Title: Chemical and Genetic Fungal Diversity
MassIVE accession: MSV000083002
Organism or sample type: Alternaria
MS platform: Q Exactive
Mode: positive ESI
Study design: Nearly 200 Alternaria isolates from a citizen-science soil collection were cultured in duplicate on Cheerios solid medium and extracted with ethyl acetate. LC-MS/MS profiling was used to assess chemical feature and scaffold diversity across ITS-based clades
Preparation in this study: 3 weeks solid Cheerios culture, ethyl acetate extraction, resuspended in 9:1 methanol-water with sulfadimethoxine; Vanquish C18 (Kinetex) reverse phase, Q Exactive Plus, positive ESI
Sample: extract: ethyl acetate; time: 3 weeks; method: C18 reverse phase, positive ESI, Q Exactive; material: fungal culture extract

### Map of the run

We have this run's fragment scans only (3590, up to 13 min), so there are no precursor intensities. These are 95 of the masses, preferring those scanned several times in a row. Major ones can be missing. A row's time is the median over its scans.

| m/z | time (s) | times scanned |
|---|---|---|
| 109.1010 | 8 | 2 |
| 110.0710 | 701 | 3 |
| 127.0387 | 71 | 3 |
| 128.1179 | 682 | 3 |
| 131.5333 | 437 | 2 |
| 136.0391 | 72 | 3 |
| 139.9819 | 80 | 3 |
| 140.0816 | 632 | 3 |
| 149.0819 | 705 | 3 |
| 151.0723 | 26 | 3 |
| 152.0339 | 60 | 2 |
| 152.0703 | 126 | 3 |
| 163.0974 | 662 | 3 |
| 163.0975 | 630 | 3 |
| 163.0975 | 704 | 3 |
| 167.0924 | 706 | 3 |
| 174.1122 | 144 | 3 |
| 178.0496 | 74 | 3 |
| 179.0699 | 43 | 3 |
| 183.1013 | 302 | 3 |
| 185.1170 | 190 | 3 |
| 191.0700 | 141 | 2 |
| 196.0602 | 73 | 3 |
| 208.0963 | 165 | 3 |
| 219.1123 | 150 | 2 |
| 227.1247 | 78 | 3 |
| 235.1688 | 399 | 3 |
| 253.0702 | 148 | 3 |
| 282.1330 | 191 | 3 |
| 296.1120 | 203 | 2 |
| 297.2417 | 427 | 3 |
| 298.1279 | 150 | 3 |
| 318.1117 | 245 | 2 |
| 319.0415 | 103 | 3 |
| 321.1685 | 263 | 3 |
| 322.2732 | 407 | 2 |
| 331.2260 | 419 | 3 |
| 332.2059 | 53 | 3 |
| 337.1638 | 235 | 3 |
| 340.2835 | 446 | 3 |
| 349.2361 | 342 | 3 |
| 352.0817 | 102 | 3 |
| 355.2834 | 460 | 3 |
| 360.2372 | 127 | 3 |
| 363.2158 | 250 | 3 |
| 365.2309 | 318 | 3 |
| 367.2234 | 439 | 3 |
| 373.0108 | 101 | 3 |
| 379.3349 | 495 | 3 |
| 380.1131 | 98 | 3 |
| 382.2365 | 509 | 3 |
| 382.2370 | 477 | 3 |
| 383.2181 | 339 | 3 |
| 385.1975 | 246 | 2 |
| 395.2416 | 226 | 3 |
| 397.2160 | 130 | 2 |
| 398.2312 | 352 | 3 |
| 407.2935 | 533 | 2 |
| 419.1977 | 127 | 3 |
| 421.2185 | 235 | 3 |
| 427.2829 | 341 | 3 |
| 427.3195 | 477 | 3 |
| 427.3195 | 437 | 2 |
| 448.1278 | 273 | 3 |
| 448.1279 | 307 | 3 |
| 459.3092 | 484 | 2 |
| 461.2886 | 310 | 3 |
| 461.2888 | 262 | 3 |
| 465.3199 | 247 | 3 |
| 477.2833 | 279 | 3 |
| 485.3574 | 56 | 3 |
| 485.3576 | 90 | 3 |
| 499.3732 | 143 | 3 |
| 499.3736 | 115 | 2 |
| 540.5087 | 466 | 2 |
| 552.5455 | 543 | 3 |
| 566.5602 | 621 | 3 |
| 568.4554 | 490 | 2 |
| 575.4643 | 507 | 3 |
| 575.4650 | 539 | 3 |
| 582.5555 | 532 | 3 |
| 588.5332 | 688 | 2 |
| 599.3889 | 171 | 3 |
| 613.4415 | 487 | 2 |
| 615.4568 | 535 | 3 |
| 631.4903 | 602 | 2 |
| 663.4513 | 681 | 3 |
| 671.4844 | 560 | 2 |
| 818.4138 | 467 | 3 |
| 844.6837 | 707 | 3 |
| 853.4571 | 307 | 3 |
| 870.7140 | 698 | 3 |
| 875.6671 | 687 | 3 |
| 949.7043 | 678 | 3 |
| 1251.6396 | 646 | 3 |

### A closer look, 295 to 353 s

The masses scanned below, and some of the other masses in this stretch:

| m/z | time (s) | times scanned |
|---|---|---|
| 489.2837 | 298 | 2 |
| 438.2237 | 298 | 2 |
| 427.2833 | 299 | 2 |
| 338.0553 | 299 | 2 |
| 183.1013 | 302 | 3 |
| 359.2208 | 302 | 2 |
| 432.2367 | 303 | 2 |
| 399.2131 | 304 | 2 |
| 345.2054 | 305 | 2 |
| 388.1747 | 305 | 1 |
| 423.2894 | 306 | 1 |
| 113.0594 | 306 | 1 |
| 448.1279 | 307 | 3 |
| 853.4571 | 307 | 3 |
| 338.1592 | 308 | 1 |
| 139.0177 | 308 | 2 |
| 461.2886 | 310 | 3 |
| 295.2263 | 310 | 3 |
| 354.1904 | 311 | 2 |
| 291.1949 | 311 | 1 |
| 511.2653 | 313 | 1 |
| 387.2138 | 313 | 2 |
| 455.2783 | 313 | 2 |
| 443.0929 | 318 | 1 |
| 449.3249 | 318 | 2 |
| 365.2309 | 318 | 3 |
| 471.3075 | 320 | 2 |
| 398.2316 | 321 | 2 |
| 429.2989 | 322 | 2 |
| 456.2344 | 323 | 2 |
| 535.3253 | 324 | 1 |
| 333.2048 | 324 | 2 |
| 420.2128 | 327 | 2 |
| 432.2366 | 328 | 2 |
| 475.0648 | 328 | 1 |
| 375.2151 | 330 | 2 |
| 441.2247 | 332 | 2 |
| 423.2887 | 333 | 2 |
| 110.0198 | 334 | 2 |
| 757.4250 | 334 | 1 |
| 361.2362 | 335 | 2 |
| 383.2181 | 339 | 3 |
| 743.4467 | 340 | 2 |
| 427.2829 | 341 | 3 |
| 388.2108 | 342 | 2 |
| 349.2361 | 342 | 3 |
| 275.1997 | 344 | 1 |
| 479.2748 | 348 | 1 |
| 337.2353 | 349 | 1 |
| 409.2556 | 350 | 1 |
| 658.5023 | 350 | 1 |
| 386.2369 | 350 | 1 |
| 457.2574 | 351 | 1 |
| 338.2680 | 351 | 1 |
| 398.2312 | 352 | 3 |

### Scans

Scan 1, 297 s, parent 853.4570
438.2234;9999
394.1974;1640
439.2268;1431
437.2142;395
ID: Ion formula probably C48H66N2NaO10+. Another ion of the same compound would help confirm this. Confidence 0.63.
Assigned peaks:
- 394.1974 C22H29NNaO4+
- 438.2234 C24H33NNaO5+

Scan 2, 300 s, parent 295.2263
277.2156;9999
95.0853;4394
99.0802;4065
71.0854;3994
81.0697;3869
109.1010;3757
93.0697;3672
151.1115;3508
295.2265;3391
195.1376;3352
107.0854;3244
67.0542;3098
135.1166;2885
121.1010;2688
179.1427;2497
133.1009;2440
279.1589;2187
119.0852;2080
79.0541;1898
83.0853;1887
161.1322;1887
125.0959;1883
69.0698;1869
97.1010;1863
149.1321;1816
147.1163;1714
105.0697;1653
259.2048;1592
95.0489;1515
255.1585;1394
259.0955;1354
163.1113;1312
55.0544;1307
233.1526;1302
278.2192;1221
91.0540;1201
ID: The ion is C18H31O3+. Confidence 1.00. Likely class: Fatty Acyls.
Assigned peaks:
- 55.0544 C4H7+
- 67.0542 C5H7+
- 69.0698 C5H9+
- 71.0854 C5H11+
- 79.0541 C6H7+
- 81.0697 C6H9+
- 83.0853 C6H11+
- 91.0540 C7H7+
- 93.0697 C7H9+
- 95.0489 C6H7O+
- 95.0853 C7H11+
- 97.1010 C7H13+ (loss of C11H18O3)
- 99.0802 C6H11O+ (loss of C12H20O2)
- 105.0697 C8H9+ (loss of C10H22O3)
- 107.0854 C8H11+ (loss of C10H20O3)
- 109.1010 C8H13+ (loss of C10H18O3)
- 119.0852 C9H11+ (loss of C9H20O3)
- 125.0959 C8H13O+ (loss of C10H18O2)
- 133.1009 C10H13+ (loss of C8H18O3)
- 135.1166 C10H15+ (loss of C8H16O3)
- 147.1163 C11H15+ (loss of C7H16O3)
- 149.1321 C11H17+ (loss of C7H14O3)
- 151.1115 C10H15O+ (loss of C8H16O2)
- 161.1322 C12H17+ (loss of C6H14O3)
- 163.1113 C11H15O+ (loss of C7H16O2)
- 179.1427 C12H19O+ (loss of C6H12O2)
- 195.1376 C12H19O2+ (loss of C6H12O)
- 233.1526 C15H21O2+
- 259.2048 C18H27O+ (loss of 2 H2O)
- 277.2156 C18H29O2+ (loss of H2O)
- 295.2265 C18H31O3+ (precursor)

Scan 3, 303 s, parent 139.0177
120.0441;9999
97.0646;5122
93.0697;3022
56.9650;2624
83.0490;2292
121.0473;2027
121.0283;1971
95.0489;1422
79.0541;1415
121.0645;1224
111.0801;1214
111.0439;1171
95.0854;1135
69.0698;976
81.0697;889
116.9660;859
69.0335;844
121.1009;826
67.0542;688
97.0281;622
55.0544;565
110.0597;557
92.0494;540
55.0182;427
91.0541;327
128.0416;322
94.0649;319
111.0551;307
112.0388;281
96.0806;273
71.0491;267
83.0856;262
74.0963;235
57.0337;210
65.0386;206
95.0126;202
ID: Likely calcium adduct ion: CaC4H7N2O+. A better scan would help confirm this. Confidence 0.77.

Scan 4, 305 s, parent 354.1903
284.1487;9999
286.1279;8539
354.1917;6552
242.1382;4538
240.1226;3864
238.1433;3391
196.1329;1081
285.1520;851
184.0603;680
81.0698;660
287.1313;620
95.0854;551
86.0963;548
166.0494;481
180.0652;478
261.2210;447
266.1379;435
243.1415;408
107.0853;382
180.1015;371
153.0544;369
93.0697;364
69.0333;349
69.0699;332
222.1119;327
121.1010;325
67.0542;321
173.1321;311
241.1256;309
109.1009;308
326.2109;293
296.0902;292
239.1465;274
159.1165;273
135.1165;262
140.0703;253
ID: Ion C18H28NO6+, likely [M+H]+ of C18H27NO6; structure open. Confidence 0.83.
Assigned peaks:
- 81.0698 C6H9+
- 86.0963 C5H12N+
- 95.0854 C7H11+
- 166.0494 C8H8NO3+ (loss of C10H20O3)
- 180.0652 C9H10NO3+ (loss of C9H18O3)
- 184.0603 C8H10NO4+ (loss of C10H18O2)
- 196.1329 C11H18NO2+ (loss of C7H10O4)
- 238.1433 C13H20NO3+ (loss of C5H8O3)
- 240.1226 C12H18NO4+ (loss of C6H10O2)
- 242.1382 C12H20NO4+ (loss of C6H8O2)
- 266.1379 C14H20NO4+ (loss of C4H8O2)
- 284.1487 C14H22NO5+ (loss of C4H6O)
- 286.1279 C13H20NO6+ (loss of C5H8)
- 354.1917 C18H28NO6+ (precursor)

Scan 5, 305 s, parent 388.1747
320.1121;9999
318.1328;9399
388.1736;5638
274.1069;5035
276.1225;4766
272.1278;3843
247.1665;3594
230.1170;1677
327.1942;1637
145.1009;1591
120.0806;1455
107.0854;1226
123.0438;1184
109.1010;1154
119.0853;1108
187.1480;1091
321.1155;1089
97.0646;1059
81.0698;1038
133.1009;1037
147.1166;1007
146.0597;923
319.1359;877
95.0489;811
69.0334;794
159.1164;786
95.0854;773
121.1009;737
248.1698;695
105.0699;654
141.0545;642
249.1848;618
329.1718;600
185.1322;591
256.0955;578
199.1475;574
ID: The ion is C21H26NO6+. Confidence 0.96.
Assigned peaks:
- 69.0334 C4H5O+
- 81.0698 C6H9+
- 95.0489 C6H7O+
- 95.0854 C7H11+
- 97.0646 C6H9O+
- 105.0699 C8H9+
- 107.0854 C8H11+
- 109.1010 C8H13+
- 119.0853 C9H11+
- 120.0806 C8H10N+
- 123.0438 C7H7O2+
- 133.1009 C10H13+
- 141.0545 C7H9O3+
- 145.1009 C11H13+
- 146.0597 C9H8NO+
- 147.1166 C11H15+
- 159.1164 C12H15+
- 185.1322 C14H17+
- 187.1480 C14H19+
- 199.1475 C15H19+ (loss of C6H7NO6)
- 230.1170 C14H16NO2+ (loss of C7H10O4)
- 256.0955 C15H14NO3+ (loss of C6H12O3)
- 272.1278 C16H18NO3+ (loss of C5H8O3)
- 274.1069 C15H16NO4+ (loss of C6H10O2)
- 276.1225 C15H18NO4+ (loss of C6H8O2)
- 318.1328 C17H20NO5+ (loss of C4H6O)
- 320.1121 C16H18NO6+ (loss of C5H8)
- 388.1736 C21H26NO6+ (precursor)

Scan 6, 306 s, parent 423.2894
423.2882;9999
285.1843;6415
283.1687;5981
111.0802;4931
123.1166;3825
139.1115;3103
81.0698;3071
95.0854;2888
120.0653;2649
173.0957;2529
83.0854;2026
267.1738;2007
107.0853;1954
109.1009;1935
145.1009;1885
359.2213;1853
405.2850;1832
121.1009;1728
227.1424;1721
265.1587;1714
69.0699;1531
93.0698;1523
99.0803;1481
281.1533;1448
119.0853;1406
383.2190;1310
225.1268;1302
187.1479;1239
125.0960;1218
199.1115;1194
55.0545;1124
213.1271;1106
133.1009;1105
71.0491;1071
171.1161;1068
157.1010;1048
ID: Ion formula probably C28H39O3+. Another ion of the same compound would help confirm this. Confidence 0.61.
Assigned peaks:
- 55.0545 C4H7+
- 69.0699 C5H9+
- 71.0491 C4H7O+
- 81.0698 C6H9+
- 83.0854 C6H11+
- 93.0698 C7H9+
- 95.0854 C7H11+
- 99.0803 C6H11O+
- 107.0853 C8H11+
- 109.1009 C8H13+
- 111.0802 C7H11O+
- 119.0853 C9H11+
- 123.1166 C9H15+
- 125.0960 C8H13O+
- 133.1009 C10H13+
- 139.1115 C9H15O+
- 145.1009 C11H13+
- 157.1010 C12H13+
- 171.1161 C13H15+
- 173.0957 C12H13O+
- 187.1479 C14H19+
- 199.1115 C14H15O+
- 213.1271 C15H17O+
- 225.1268 C16H17O+ (loss of C12H22O2)
- 227.1424 C16H19O+ (loss of C12H20O2)
- 265.1587 C19H21O+ (loss of C9H18O2)
- 267.1738 C19H23O+ (loss of C9H16O2)
- 281.1533 C19H21O2+ (loss of C9H18O)
- 283.1687 C19H23O2+ (loss of C9H16O)
- 285.1843 C19H25O2+ (loss of C9H14O)
- 423.2882 C28H39O3+ (precursor)

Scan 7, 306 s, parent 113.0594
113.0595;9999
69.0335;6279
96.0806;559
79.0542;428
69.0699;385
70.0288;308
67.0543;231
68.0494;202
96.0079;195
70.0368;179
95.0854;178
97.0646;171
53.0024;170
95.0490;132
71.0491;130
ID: Tentatively (Hydroxyethyl)methacrylate, C=C(C)C(=O)OCCO (C6H10O3, [M+H-H2O]+). Confidence 0.67.
Candidates for C6H10O3 [M+H-H2O]+, with the chance of each:
- (Hydroxyethyl)methacrylate, C=C(C)C(=O)OCCO 0.67
- other 0.33
Assigned peaks:
- 69.0335 C4H5O+ (loss of C2H4O)
- 69.0699 C5H9+ (loss of CO2)
- 113.0595 C6H9O2+ (precursor)

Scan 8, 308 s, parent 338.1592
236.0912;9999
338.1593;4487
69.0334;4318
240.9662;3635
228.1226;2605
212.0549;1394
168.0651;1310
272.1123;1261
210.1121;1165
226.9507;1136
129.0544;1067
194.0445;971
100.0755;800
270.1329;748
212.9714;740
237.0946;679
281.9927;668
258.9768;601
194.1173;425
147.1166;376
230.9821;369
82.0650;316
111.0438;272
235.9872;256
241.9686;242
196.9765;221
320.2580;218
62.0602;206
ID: Ion formula probably C17H24NO6+. Confidence 0.74.
Assigned peaks:
- 69.0334 C4H5O+
- 100.0755 C5H10NO+
- 129.0544 C6H9O3+
- 168.0651 C8H10NO3+ (loss of C9H14O3)
- 194.0445 C9H8NO4+ (loss of C8H16O2)
- 194.1173 C11H16NO2+ (loss of C6H8O4)
- 210.1121 C11H16NO3+ (loss of C6H8O3)
- 212.0549 C9H10NO5+ (loss of C8H14O)
- 228.1226 C11H18NO4+ (loss of C6H6O2)
- 236.0912 C12H14NO4+ (loss of C5H10O2)
- 270.1329 C13H20NO5+ (loss of C4H4O)
- 272.1123 C12H18NO6+ (loss of C5H6)
- 338.1593 C17H24NO6+ (precursor)

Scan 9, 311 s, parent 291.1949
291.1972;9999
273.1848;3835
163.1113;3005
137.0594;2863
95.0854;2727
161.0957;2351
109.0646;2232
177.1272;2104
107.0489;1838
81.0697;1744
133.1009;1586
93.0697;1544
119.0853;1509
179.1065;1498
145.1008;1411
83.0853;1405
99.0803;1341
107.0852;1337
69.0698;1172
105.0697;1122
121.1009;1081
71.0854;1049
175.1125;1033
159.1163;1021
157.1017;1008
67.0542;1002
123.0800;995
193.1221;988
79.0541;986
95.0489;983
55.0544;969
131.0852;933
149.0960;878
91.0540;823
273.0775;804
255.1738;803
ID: Level 3: related to FA 18:4, with +O -H2 (+13.9793 Da). So [M+H]+ of C18H26O3. The formula is firmer than the structure.
Assigned peaks:
- 55.0544 C4H7+
- 67.0542 C5H7+
- 69.0698 C5H9+
- 71.0854 C5H11+
- 79.0541 C6H7+
- 81.0697 C6H9+
- 83.0853 C6H11+
- 91.0540 C7H7+
- 93.0697 C7H9+ (loss of C11H18O3)
- 95.0489 C6H7O+ (loss of C12H20O2)
- 95.0854 C7H11+ (loss of C11H16O3)
- 99.0803 C6H11O+ (loss of C12H16O2)
- 105.0697 C8H9+ (loss of C10H18O3)
- 107.0489 C7H7O+ (loss of C11H20O2)
- 107.0852 C8H11+ (loss of C10H16O3)
- 109.0646 C7H9O+ (loss of C11H18O2)
- 119.0853 C9H11+ (loss of C9H16O3)
- 123.0800 C8H11O+ (loss of C10H16O2)
- 131.0852 C10H11+ (loss of C8H16O3)
- 133.1009 C10H13+ (loss of C8H14O3)
- 137.0594 C8H9O2+ (loss of C10H18O)
- 145.1008 C11H13+ (loss of C7H14O3)
- 149.0960 C10H13O+ (loss of C8H14O2)
- 159.1163 C12H15+ (loss of C6H12O3)
- 161.0957 C11H13O+ (loss of C7H14O2)
- 163.1113 C11H15O+ (loss of C7H12O2)
- 177.1272 C12H17O+ (loss of C6H10O2)
- 179.1065 C11H15O2+ (loss of C7H12O)
- 193.1221 C12H17O2+ (loss of C6H10O)
- 273.1848 C18H25O2+ (loss of H2O)
- 291.1972 C18H27O3+ (precursor)

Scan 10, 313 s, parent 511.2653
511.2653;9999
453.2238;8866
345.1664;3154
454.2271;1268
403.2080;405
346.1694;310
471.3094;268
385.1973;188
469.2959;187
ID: Ion C28H40NaO7+, likely [M+Na]+ of C28H40O7; structure open. Confidence 0.97.
Assigned peaks:
- 345.1664 C18H26NaO5+ (loss of C10H14O2)
- 403.2080 C21H32NaO6+ (loss of C7H8O)
- 453.2238 C25H34NaO6+ (loss of C3H6O)
- 511.2653 C28H40NaO7+ (precursor)

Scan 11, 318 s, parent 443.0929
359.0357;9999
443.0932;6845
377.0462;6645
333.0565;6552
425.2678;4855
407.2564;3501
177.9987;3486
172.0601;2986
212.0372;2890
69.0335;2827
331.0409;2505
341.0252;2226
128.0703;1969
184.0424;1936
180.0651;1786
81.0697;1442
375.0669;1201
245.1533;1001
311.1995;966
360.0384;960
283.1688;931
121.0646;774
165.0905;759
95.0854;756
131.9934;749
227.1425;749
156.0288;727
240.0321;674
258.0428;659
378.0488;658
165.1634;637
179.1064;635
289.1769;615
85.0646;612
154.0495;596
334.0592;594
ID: Low-mass fragments fit 172.0601 C7H10NO4+, 165.1634 C12H21+, 156.0288 C6H6NO4+, 154.0495 C7H8NO3+, 128.0703 C6H10NO2+, 121.0646 C8H9O+, 95.0854 C7H11+, 85.0646 C5H9O+, 81.0697 C6H9+, 69.0335 C4H5O+. Ranked ion formulas (unconfirmed): C18H23N2O7S2+ 0.49.

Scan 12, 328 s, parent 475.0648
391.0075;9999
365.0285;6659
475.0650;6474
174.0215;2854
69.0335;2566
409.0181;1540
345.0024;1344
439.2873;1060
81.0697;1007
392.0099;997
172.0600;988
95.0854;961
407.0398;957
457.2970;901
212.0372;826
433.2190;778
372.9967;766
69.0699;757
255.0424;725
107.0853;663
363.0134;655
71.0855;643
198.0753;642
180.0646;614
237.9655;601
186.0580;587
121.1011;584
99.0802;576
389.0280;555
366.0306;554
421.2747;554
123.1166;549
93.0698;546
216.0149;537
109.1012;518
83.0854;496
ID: Low-mass fragments fit 172.0600 C7H10NO4+, 123.1166 C9H15+, 109.1012 C8H13+, 107.0853 C8H11+, 99.0802 C6H11O+, 95.0854 C7H11+, 93.0698 C7H9+, 81.0697 C6H9+, 71.0855 C5H11+, 69.0699 C5H9+, 69.0335 C4H5O+.

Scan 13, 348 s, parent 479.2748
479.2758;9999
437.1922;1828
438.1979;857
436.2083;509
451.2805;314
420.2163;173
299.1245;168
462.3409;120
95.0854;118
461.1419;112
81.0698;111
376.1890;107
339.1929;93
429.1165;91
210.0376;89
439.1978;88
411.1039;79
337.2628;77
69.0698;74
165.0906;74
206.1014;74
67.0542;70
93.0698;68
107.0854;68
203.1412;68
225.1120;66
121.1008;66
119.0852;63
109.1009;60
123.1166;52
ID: Ion formula probably C28H40NaO5+. Another ion of the same compound would help confirm this.

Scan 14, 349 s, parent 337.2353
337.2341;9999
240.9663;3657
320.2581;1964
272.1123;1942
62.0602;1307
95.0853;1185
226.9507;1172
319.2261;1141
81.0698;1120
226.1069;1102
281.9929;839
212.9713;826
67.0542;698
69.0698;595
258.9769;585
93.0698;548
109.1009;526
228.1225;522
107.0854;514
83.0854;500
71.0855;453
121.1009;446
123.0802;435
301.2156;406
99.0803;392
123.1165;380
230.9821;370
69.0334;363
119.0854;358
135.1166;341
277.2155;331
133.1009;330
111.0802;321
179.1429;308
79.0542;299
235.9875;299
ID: Losses from the precursor: H2O to 319.2261, 2 H2O to 301.2156. Low-mass fragments fit 135.1166 C10H15+, 133.1009 C10H13+, 123.1165 C9H15+, 123.0802 C8H11O+, 119.0854 C9H11+, 111.0802 C7H11O+, 109.1009 C8H13+, 107.0854 C8H11+, 99.0803 C6H11O+, 95.0853 C7H11+, 93.0698 C7H9+, 83.0854 C6H11+, 81.0698 C6H9+, 79.0542 C6H7+, 71.0855 C5H11+, 69.0698 C5H9+, 69.0334 C4H5O+, 67.0542 C5H7+, 62.0602 C2H8NO+.

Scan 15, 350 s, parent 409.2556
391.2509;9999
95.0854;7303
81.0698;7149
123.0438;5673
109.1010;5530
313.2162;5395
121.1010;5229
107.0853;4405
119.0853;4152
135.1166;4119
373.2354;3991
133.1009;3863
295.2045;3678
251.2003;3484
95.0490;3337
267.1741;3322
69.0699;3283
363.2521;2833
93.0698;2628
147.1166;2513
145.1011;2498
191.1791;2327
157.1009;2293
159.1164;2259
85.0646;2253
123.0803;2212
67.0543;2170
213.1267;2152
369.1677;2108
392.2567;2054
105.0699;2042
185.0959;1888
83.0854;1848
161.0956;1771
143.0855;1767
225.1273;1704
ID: Ion C23H37O6+, likely [M+H]+ of C23H36O6; structure open. Confidence 0.90.
Assigned peaks:
- 67.0543 C5H7+
- 69.0699 C5H9+
- 81.0698 C6H9+
- 83.0854 C6H11+
- 85.0646 C5H9O+
- 93.0698 C7H9+
- 95.0490 C6H7O+
- 95.0854 C7H11+
- 105.0699 C8H9+
- 107.0853 C8H11+
- 109.1010 C8H13+
- 119.0853 C9H11+
- 123.0438 C7H7O2+
- 123.0803 C8H11O+
- 133.1009 C10H13+
- 135.1166 C10H15+
- 143.0855 C11H11+
- 145.1011 C11H13+
- 147.1166 C11H15+
- 157.1009 C12H13+
- 159.1164 C12H15+
- 161.0956 C11H13O+
- 185.0959 C13H13O+
- 191.1791 C14H23+
- 213.1267 C15H17O+
- 251.2003 C16H27O2+ (loss of C7H10O4)
- 295.2045 C21H27O+
- 313.2162 C21H29O2+
- 363.2521 C22H35O4+ (loss of CH2O2)
- 373.2354 C23H33O4+ (loss of 2 H2O)

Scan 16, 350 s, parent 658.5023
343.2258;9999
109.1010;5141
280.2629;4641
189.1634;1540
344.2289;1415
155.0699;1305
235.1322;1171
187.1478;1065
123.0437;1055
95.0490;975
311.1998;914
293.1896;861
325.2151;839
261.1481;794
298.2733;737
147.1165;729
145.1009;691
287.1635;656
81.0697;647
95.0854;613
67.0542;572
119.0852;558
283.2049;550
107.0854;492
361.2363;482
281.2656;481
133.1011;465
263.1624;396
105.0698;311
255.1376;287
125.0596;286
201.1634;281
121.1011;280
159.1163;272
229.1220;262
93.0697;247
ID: Ranked ion formulas (unconfirmed): C40H68NO6+ 0.90. Assuming C40H68NO6+: fragments: 361.2363 C22H33O4+, 343.2258 C22H31O3+, 325.2151 C22H29O2+, 311.1998 C21H27O2+, 298.2733 C18H36NO2+, 293.1896 C21H25O+, 287.1635 C18H23O3+, 283.2049 C20H27O+, 280.2629 C18H34NO+, 261.1481 C16H21O3+, 235.1322 C14H19O3+, 189.1634 C14H21+, 187.1478 C14H19+, 155.0699 C8H11O3+, 147.1165 C11H15+, 145.1009 C11H13+, 133.1011 C10H13+, 123.0437 C7H7O2+, 119.0852 C9H11+, 109.1010 C8H13+, 107.0854 C8H11+, 95.0854 C7H11+, 95.0490 C6H7O+, 81.0697 C6H9+, 67.0542 C5H7+.

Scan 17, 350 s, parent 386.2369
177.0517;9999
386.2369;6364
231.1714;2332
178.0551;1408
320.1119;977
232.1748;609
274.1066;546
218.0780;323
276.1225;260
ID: Ion C22H34NaO4+, likely [M+Na]+ of C22H34O4; structure open. Confidence 0.86. Likely class: Prenol lipids. The selected precursor is its M+1 isotope peak.

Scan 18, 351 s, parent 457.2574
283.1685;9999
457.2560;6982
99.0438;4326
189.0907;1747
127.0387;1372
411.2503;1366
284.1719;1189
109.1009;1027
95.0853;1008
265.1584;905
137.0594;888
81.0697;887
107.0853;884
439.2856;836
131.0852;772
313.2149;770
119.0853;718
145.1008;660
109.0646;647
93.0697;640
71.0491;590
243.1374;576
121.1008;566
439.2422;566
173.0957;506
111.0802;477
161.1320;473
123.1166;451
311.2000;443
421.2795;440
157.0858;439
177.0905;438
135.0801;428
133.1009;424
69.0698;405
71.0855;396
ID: The ion is C27H37O6+. Confidence 0.98. Likely class: Steroids and steroid derivatives.
Assigned peaks:
- 69.0698 C5H9+
- 71.0491 C4H7O+
- 81.0697 C6H9+
- 93.0697 C7H9+
- 95.0853 C7H11+
- 99.0438 C5H7O2+
- 107.0853 C8H11+
- 109.0646 C7H9O+
- 109.1009 C8H13+
- 111.0802 C7H11O+
- 119.0853 C9H11+
- 123.1166 C9H15+
- 127.0387 C6H7O3+
- 131.0852 C10H11+
- 133.1009 C10H13+
- 135.0801 C9H11O+
- 137.0594 C8H9O2+
- 145.1008 C11H13+
- 157.0858 C8H13O3+
- 161.1320 C12H17+
- 173.0957 C12H13O+
- 177.0905 C11H13O2+
- 189.0907 C12H13O2+
- 243.1374 C16H19O2+
- 265.1584 C19H21O+ (loss of C8H16O5)
- 283.1685 C19H23O2+ (loss of C8H14O4)
- 311.2000 C21H27O2+ (loss of C6H10O4)
- 313.2149 C21H29O2+ (loss of C6H8O4)
- 457.2560 C27H37O6+ (precursor)

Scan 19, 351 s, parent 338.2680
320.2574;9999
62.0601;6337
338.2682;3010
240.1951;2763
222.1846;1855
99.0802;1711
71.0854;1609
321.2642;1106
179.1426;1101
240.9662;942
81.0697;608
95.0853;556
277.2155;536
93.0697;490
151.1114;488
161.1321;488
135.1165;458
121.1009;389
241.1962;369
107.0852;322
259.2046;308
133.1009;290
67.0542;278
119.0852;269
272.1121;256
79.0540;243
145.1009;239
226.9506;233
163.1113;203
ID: Probably NAE 18:3;O, C20H35NO3, as [M+H]+. Confidence 0.82.
Assigned peaks:
- 62.0601 C2H8NO+
- 71.0854 C5H11+
- 81.0697 C6H9+
- 93.0697 C7H9+
- 95.0853 C7H11+
- 99.0802 C6H11O+
- 135.1165 C10H15+
- 151.1114 C10H15O+ (loss of C10H21NO2)
- 161.1321 C12H17+ (loss of C8H19NO3)
- 179.1426 C12H19O+ (loss of C8H17NO2)
- 222.1846 C14H24NO+ (loss of C6H12O2)
- 240.1951 C14H26NO2+ (loss of C6H10O)
- 277.2155 C18H29O2+ (loss of C2H7NO)
- 320.2574 C20H34NO2+ (loss of H2O)
- 338.2682 C20H36NO3+ (precursor)

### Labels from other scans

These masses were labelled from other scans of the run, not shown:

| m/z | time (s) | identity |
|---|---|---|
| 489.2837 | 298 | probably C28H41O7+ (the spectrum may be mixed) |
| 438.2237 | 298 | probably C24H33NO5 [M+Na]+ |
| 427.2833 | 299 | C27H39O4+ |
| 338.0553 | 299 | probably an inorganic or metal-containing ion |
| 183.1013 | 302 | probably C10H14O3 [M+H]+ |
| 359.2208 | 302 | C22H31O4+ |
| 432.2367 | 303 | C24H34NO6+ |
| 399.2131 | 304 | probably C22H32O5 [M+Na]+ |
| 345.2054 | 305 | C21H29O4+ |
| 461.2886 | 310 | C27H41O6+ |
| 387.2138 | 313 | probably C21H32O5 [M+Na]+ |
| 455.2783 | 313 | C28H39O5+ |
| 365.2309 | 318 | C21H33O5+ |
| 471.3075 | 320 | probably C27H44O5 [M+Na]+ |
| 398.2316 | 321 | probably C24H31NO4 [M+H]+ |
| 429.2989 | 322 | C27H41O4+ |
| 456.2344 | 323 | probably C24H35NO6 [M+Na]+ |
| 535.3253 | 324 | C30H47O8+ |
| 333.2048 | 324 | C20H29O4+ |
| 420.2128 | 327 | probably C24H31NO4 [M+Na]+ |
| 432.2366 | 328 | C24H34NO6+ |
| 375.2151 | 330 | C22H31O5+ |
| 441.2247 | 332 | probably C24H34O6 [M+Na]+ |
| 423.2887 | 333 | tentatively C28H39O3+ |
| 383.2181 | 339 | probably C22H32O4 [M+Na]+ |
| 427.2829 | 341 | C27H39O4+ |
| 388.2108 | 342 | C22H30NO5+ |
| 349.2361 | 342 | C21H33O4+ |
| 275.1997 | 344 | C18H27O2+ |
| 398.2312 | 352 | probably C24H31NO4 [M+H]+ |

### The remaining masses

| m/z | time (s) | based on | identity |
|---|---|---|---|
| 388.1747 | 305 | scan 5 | C21H26NO6+ |
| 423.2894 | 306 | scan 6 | tentatively C28H39O3+ |
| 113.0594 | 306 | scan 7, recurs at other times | tentatively (Hydroxyethyl)methacrylate, C6H10O3 [M+H-H2O]+, usually a lab contaminant (perhaps background, or a peak's tail) |
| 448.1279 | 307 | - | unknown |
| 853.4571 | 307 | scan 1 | tentatively C48H66N2NaO10+ |
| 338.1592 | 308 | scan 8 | tentatively C17H24NO6+ |
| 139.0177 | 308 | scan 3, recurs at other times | probably a calcium adduct ion (perhaps background, or a peak's tail) |
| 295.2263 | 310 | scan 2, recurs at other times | C18H31O3+ (perhaps background, or a peak's tail) |
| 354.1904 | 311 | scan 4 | probably C18H27NO6 [M+H]+ |
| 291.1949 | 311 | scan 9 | probably C18H26O3 [M+H]+ |
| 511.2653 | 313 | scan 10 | probably C28H40O7 [M+Na]+ |
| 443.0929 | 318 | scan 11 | unknown |
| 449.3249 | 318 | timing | probably [M+H]+ of the molecule that gives 471.3075 (C27H44O5) |
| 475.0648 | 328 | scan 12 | unknown |
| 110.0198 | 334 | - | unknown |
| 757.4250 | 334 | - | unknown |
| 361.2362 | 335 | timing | probably [M+H]+ of the molecule that gives 383.2181 (C22H32O4) |
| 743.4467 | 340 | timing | probably [2M+Na]+ of the molecule that gives 383.2181 (C22H32O4) |
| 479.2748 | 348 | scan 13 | tentatively C28H40NaO5+ |
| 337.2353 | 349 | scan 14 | unknown |
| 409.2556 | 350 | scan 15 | probably C23H36O6 [M+H]+ |
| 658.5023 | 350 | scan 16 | unknown |
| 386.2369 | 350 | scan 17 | perhaps an isotope peak of C22H34NaO4+ |
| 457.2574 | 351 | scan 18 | C27H37O6+ |
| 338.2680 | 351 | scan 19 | likely NAE 18:3;O, C20H35NO3 [M+H]+ |

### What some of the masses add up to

- At 320 s, 2 masses probably come from one molecule, C27H44O5: 471.3075 [M+Na]+ and 449.3249 [M+H]+.
- At 339 s, 3 masses probably come from one molecule, C22H32O4: 383.2181 [M+Na]+, 361.2362 [M+H]+ and 743.4467 [2M+Na]+.